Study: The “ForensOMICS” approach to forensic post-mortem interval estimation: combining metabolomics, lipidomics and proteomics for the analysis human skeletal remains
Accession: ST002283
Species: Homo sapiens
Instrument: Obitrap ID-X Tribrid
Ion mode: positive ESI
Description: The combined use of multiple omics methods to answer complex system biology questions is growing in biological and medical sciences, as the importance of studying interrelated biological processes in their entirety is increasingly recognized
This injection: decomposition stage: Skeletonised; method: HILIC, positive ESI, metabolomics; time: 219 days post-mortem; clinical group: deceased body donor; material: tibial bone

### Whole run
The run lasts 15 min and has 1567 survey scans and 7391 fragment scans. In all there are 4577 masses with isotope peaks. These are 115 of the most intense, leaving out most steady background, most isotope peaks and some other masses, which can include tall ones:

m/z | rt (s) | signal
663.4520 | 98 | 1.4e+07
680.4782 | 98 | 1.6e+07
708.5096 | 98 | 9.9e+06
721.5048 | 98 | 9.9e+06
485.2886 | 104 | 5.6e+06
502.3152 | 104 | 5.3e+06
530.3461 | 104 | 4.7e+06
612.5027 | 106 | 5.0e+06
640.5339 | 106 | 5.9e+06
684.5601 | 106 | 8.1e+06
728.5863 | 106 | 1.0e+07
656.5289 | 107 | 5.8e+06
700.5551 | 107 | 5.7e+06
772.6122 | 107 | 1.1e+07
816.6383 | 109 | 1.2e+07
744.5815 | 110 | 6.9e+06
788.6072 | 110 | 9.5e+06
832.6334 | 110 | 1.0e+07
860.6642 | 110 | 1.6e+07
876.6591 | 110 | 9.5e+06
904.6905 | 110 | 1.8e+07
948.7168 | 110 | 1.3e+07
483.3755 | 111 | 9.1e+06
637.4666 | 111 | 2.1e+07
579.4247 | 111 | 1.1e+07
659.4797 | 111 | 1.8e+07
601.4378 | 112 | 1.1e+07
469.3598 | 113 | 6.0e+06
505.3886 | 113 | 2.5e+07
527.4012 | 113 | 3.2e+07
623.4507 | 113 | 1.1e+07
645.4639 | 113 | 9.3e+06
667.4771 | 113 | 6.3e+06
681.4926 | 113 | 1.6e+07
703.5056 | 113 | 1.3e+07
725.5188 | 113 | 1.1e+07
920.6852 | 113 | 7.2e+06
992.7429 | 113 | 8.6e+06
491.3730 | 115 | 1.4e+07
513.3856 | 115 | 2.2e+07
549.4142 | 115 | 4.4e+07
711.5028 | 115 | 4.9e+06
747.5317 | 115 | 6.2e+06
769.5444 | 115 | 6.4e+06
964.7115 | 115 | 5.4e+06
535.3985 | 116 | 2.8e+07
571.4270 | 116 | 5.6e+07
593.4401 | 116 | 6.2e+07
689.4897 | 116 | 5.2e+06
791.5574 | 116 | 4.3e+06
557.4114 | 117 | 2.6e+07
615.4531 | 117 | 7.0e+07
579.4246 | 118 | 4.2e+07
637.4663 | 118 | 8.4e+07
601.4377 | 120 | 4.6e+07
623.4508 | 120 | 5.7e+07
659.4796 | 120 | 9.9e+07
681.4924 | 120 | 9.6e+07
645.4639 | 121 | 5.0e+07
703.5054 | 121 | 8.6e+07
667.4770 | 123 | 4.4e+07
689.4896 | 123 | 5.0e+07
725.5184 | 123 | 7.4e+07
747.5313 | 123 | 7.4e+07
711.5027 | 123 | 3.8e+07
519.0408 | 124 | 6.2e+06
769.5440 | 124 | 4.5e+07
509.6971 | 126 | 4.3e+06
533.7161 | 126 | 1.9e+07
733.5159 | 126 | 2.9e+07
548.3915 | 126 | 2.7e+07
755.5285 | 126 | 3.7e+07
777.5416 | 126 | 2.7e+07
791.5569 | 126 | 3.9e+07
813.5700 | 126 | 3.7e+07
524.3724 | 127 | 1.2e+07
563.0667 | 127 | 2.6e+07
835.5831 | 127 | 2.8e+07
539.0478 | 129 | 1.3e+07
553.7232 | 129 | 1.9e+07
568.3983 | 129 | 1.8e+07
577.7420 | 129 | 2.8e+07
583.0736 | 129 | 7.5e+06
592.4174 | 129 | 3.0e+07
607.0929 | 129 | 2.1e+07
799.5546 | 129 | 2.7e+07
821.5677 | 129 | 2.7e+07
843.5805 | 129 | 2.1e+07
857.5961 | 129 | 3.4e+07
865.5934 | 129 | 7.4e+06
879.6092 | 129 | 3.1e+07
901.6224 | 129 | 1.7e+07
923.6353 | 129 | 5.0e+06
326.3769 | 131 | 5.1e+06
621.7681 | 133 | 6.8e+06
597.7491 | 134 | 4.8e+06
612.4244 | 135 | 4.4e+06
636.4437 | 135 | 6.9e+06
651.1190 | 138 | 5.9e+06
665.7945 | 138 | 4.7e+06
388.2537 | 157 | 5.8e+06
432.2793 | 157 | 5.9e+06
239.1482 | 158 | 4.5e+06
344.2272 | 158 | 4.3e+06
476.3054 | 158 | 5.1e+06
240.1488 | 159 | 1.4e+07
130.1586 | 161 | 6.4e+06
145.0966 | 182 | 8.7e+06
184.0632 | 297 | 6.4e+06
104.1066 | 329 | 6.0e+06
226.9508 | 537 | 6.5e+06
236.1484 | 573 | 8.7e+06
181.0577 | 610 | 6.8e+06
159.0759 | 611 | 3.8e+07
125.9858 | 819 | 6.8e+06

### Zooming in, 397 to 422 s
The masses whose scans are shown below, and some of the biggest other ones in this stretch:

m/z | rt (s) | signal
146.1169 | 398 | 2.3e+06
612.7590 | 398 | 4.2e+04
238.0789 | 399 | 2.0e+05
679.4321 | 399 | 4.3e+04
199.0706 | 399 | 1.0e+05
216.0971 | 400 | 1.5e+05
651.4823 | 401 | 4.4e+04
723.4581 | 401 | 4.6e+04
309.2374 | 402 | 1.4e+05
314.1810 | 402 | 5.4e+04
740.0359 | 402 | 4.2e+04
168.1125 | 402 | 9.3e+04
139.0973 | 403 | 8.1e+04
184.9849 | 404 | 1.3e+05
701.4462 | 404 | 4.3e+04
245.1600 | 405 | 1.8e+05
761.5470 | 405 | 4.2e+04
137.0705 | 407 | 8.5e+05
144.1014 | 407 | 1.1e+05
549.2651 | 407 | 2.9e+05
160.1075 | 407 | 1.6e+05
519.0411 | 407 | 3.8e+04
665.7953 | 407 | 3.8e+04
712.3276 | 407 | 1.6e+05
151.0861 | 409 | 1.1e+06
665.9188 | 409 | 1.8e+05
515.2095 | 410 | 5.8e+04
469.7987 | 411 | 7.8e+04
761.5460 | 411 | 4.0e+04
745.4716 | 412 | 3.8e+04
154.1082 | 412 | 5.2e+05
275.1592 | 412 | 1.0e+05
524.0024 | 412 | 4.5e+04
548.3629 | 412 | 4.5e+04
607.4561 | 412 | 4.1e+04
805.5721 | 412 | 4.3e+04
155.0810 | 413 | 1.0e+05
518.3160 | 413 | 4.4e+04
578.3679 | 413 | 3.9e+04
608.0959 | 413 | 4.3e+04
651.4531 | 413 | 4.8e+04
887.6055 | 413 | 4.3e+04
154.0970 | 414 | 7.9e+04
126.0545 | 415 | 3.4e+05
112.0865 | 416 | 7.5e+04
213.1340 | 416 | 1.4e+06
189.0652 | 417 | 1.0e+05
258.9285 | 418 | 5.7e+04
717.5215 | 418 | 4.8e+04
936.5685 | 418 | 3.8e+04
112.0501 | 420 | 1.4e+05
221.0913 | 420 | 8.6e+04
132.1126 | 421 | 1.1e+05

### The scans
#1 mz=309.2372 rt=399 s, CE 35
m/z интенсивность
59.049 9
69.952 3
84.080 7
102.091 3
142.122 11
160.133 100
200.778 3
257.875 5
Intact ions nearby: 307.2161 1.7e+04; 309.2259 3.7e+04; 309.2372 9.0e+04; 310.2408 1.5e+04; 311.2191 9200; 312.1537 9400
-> C14H33N2O5+; most likely C14H32N2O5 as [M+H]+. No structure assigned. Likely class: Organonitrogen compounds.
Candidates for C14H32N2O5 [M+H]+, with the chance of each: CC(O)CN(CC[N+]([O-])(CC(C)O)CC(C)O)CC(C)O (in silico) 12%; CC(O)CN(CCN(CC(C)O)CC(O)CO)CC(C)O (in silico) 6%; none of these 82%

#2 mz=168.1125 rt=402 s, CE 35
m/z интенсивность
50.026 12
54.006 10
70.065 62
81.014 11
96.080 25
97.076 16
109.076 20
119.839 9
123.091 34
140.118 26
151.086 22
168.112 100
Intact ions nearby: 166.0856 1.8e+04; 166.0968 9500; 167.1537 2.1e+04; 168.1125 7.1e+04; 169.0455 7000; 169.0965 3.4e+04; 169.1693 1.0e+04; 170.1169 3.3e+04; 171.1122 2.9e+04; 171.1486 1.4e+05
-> The ion is C8H14N3O+.

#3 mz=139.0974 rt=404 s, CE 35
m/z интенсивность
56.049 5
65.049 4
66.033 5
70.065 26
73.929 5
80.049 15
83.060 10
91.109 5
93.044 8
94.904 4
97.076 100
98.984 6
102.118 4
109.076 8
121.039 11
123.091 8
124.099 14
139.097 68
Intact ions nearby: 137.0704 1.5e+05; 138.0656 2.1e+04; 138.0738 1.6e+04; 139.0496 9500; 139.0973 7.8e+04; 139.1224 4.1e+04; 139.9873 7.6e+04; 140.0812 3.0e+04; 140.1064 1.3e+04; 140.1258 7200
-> C6H11N4+; most likely C6H10N4 as [M+H]+. No structure assigned.
Candidates for C6H10N4 [M+H]+, with the chance of each: 3,5-dimethylpyrazole-1-carboximidamide, Cc1cc(C)n(C(=N)N)n1 10%; 1,7-dimethyl-3H-1,3,5-triazepin-2-imine, CC1=CN=CNC(=N)N1C 4%; none of these 86%

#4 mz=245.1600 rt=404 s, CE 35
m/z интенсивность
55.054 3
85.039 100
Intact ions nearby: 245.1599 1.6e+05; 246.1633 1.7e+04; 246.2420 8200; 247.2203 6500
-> The ion is C10H21N4O3+.

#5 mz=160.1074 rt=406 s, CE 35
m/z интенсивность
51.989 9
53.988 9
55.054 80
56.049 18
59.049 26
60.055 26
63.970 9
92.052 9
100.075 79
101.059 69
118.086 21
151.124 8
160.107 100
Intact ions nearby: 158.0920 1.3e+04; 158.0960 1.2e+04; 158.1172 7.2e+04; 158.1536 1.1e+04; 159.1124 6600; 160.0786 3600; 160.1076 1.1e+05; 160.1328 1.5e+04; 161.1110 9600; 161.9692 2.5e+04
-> C6H14N3O2+; most likely C6H13N3O2 as [M+H]+. No structure assigned.
Candidates for C6H13N3O2 [M+H]+, with the chance of each: delta-guanidinovaleric acid, N=C(N)NCCCCC(=O)O 31%; none of these 69%

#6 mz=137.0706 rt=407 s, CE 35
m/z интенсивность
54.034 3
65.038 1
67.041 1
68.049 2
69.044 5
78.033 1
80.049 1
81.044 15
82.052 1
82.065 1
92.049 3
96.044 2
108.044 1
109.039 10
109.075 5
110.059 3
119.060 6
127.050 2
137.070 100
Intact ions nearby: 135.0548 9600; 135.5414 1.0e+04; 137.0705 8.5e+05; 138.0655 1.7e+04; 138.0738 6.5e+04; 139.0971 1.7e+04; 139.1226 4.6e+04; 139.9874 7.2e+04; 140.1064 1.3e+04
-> The ion is C7H9N2O+.

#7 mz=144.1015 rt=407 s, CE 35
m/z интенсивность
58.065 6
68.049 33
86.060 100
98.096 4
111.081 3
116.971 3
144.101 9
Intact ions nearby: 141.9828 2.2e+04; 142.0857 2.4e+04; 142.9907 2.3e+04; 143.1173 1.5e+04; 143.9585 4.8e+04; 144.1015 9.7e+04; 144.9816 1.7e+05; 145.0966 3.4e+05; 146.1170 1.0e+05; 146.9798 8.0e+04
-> The ion is C7H14NO2+.

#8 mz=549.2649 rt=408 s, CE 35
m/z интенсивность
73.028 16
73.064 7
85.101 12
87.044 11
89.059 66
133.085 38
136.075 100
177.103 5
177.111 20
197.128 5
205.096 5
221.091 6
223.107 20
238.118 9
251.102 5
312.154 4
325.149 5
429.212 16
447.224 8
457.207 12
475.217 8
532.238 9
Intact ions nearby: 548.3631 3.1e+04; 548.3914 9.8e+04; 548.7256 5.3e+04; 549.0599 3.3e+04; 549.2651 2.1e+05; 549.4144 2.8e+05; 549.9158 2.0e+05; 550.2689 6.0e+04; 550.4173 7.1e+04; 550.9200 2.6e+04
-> C25H37N6O8+; most likely C25H36N6O8 as [M+H]+. No structure assigned. Likely class: Polypeptides. The spectrum may be mixed.

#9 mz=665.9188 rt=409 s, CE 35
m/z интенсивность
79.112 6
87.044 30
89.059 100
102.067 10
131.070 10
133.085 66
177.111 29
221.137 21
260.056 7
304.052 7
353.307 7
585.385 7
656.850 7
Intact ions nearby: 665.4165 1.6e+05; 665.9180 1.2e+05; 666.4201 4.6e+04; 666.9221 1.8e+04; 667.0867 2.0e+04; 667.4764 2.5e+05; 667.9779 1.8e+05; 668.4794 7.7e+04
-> Formula: undetermined. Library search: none. The spectrum may be mixed.

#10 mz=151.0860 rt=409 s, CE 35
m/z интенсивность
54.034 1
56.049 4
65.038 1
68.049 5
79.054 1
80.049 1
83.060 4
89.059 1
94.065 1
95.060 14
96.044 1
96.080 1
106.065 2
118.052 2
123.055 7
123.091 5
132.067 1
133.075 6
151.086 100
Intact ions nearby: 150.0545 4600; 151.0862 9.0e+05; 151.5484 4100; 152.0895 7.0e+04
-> C8H11N2O+; most likely C8H10N2O as [M+H]+. No structure assigned.
Candidates for C8H10N2O [M+H]+, with the chance of each: 7,8-Dihydro-3-methylpyrrolo[1,2-a]pyrimidin-2(6H)-one, Cc1cn2c(nc1=O)CCC2 13%; none of these 87%

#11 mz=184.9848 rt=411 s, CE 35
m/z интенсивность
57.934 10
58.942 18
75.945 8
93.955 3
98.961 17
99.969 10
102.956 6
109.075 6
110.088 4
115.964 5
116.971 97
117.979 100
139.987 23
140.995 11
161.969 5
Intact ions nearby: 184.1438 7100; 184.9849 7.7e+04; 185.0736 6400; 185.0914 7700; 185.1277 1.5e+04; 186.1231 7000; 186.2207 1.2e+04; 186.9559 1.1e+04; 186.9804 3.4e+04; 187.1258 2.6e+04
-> Likely inorganic or metal-containing ion.

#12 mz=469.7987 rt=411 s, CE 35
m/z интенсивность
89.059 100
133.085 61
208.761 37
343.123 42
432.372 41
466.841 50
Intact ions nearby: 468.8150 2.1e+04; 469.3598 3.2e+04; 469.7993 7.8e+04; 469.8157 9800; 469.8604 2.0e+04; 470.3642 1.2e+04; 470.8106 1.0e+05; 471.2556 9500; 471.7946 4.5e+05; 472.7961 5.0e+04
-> Likely inorganic or metal-containing ion. A better scan would help confirm this.

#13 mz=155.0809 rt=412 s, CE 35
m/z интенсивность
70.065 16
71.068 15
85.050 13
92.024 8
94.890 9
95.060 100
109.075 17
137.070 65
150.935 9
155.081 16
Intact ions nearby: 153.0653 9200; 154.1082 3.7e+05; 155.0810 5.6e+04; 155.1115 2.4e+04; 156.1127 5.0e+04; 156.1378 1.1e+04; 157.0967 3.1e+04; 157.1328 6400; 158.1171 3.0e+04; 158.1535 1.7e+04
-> Losses from the precursor: H2O to 137.070, CH2O2 to 109.075, C2H4O2 to 95.060. C7H11N2O2+; most likely C7H10N2O2 as [M+H]+. No structure assigned. A better scan would help confirm this.

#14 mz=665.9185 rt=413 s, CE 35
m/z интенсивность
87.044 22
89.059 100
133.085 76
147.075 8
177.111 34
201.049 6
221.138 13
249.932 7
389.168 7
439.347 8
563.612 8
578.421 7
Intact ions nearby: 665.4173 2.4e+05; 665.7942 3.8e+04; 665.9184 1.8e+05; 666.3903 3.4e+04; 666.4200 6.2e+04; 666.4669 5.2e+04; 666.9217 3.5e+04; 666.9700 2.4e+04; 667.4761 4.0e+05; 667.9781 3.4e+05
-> Formula: undetermined. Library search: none. The spectrum may be mixed.

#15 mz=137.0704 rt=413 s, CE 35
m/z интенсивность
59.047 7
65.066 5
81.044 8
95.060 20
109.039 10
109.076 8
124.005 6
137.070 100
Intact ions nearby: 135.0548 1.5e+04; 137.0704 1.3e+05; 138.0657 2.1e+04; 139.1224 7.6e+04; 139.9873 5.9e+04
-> The ion is C7H9N2O+.

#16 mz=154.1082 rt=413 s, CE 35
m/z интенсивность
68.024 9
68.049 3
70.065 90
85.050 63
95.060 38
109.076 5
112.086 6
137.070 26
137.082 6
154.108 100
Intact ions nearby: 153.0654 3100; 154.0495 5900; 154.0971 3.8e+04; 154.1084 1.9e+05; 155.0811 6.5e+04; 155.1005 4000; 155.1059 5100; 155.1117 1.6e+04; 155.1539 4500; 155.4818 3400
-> C6H12N5+; most likely C6H11N5 as [M+H]+. No structure assigned.
Candidates for C6H11N5 [M+H]+, with the chance of each: 6-propyl-1,3,5-triazine-2,4-diamine, CCCc1nc(N)nc(N)n1 6%; 6-propan-2-yl-1,3,5-triazine-2,4-diamine, CC(C)c1nc(N)nc(N)n1 5%; none of these 89%

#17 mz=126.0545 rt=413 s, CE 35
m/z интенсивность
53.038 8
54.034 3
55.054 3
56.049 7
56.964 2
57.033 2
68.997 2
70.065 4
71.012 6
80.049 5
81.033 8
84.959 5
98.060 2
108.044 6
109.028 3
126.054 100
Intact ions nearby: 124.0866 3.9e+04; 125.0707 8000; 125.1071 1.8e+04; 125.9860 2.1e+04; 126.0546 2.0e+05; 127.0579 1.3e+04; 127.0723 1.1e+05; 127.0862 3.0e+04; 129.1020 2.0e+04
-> C6H8NO2+; most likely C6H7NO2 as [M+H]+. No structure assigned.
Candidates for C6H7NO2 [M+H]+, with the chance of each: 2-methyl-4H-1,4-oxazepin-5-one, CC1=CNC(=O)C=CO1 6%; Cc1occc(=O)c1N (in silico) 4%; Cc1c(N)occc1=O (in silico) 3%; none of these 87%

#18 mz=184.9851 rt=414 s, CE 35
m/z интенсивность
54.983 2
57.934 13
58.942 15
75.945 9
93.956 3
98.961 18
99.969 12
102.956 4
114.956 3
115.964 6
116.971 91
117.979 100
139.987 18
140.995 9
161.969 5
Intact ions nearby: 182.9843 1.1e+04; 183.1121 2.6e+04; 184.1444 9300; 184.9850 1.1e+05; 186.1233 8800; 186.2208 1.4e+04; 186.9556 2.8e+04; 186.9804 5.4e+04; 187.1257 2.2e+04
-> Likely inorganic or metal-containing ion.

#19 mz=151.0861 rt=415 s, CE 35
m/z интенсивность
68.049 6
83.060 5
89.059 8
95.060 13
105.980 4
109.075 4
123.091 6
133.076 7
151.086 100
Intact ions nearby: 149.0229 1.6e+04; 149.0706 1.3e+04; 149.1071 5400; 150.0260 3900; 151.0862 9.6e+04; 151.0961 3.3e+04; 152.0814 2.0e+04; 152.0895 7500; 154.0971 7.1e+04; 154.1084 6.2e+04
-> Losses from the precursor: H2O to 133.076, CO to 123.091, C2H2O to 109.075. C8H11N2O+; most likely C8H10N2O as [M+H]+. No structure assigned.
Candidates for C8H10N2O [M+H]+, with the chance of each: 7,8-Dihydro-3-methylpyrrolo[1,2-a]pyrimidin-2(6H)-one, Cc1cn2c(nc1=O)CCC2 36%; 2-methyl-6,7-dihydro-5H-indazol-4-one, Cn1cc2c(n1)CCCC2=O 8%; none of these 56%

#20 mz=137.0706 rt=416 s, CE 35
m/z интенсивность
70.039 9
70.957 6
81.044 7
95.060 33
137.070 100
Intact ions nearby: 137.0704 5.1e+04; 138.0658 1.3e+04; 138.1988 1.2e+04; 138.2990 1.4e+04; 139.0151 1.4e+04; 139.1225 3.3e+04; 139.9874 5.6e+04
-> The ion is C7H9N2O+.

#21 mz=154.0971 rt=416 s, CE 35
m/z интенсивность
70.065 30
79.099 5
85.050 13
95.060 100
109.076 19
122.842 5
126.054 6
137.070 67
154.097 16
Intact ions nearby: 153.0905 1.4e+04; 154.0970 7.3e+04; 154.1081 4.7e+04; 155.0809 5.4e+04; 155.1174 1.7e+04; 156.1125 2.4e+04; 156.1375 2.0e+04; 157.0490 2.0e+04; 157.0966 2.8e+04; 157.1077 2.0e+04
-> C7H12N3O+; most likely C7H11N3O as [M+H]+. No structure assigned.

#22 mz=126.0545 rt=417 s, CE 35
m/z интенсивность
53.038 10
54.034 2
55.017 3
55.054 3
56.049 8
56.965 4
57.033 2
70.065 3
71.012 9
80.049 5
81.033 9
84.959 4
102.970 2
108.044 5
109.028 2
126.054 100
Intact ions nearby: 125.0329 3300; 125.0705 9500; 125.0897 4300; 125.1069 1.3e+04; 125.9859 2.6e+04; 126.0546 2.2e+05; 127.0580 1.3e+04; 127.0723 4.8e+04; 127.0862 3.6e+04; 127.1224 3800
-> C6H8NO2+; most likely C6H7NO2 as [M+H]+. No structure assigned.
Candidates for C6H7NO2 [M+H]+, with the chance of each: 2-methyl-4H-1,4-oxazepin-5-one, CC1=CNC(=O)C=CO1 6%; Cc1occc(=O)c1N (in silico) 4%; Cc1c(N)occc1=O (in silico) 3%; none of these 87%

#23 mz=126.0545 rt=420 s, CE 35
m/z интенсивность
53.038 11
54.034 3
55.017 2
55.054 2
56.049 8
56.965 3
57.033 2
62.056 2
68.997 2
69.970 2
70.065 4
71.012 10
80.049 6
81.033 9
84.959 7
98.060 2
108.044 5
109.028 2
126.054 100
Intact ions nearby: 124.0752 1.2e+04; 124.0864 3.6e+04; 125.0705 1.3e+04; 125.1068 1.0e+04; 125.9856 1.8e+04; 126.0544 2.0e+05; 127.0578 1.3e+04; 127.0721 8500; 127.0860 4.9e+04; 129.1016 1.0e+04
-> C6H8NO2+; most likely C6H7NO2 as [M+H]+. No structure assigned.
Candidates for C6H7NO2 [M+H]+, with the chance of each: 2-methyl-4H-1,4-oxazepin-5-one, CC1=CNC(=O)C=CO1 6%; Cc1occc(=O)c1N (in silico) 4%; Cc1c(N)occc1=O (in silico) 3%; none of these 87%

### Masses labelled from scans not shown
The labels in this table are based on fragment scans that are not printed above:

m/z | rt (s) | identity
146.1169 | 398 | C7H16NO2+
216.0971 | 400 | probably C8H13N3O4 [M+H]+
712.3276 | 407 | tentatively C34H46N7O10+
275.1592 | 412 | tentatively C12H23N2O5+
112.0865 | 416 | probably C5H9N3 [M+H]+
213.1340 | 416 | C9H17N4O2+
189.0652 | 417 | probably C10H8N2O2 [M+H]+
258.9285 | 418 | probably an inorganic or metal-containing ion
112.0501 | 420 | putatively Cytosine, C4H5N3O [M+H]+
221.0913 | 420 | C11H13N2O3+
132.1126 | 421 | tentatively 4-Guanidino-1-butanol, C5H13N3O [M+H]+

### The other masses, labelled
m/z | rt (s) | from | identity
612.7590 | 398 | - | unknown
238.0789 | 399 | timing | probably [M+Na]+ of the molecule that gives 216.0971 (C8H13N3O4)
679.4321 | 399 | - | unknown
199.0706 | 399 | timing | probably [M+H-NH3]+ of the molecule that gives 216.0971 (C8H13N3O4)
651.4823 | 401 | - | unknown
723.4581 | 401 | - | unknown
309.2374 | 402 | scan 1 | probably C14H32N2O5 [M+H]+
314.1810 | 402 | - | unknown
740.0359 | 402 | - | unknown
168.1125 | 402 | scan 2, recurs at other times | C8H14N3O+ (perhaps background, or a peak's tail)
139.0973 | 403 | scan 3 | probably C6H10N4 [M+H]+
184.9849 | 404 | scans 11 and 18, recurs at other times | probably an inorganic or metal-containing ion (perhaps background, or a peak's tail)
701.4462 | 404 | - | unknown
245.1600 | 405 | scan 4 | C10H21N4O3+
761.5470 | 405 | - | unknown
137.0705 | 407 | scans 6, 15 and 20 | C7H9N2O+
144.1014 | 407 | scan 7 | C7H14NO2+
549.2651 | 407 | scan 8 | probably C25H36N6O8 [M+H]+ (the spectrum may be mixed)
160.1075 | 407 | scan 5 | probably C6H13N3O2 [M+H]+
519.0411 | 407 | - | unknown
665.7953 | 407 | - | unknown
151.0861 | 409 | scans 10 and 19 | probably C8H10N2O [M+H]+
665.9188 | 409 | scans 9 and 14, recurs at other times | unknown (perhaps background, or a peak's tail)
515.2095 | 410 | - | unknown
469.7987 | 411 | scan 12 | probably an inorganic or metal-containing ion
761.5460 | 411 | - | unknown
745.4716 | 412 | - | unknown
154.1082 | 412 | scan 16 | probably C6H11N5 [M+H]+
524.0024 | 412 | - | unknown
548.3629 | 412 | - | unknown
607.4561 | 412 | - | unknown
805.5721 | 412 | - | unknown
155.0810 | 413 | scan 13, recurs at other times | probably C7H10N2O2 [M+H]+ (perhaps background, or a peak's tail)
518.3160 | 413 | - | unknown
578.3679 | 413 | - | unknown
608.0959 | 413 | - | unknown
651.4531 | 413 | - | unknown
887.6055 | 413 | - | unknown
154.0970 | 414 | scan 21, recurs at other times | probably C7H11N3O [M+H]+ (perhaps background, or a peak's tail)
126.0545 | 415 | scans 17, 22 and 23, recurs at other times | probably C6H7NO2 [M+H]+ (perhaps background, or a peak's tail)
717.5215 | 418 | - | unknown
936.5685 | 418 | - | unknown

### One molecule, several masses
- At 400 s, 3 masses probably come from one molecule, C8H13N3O4: 216.0971 [M+H]+, 238.0789 [M+Na]+ and 199.0706 [M+H-NH3]+.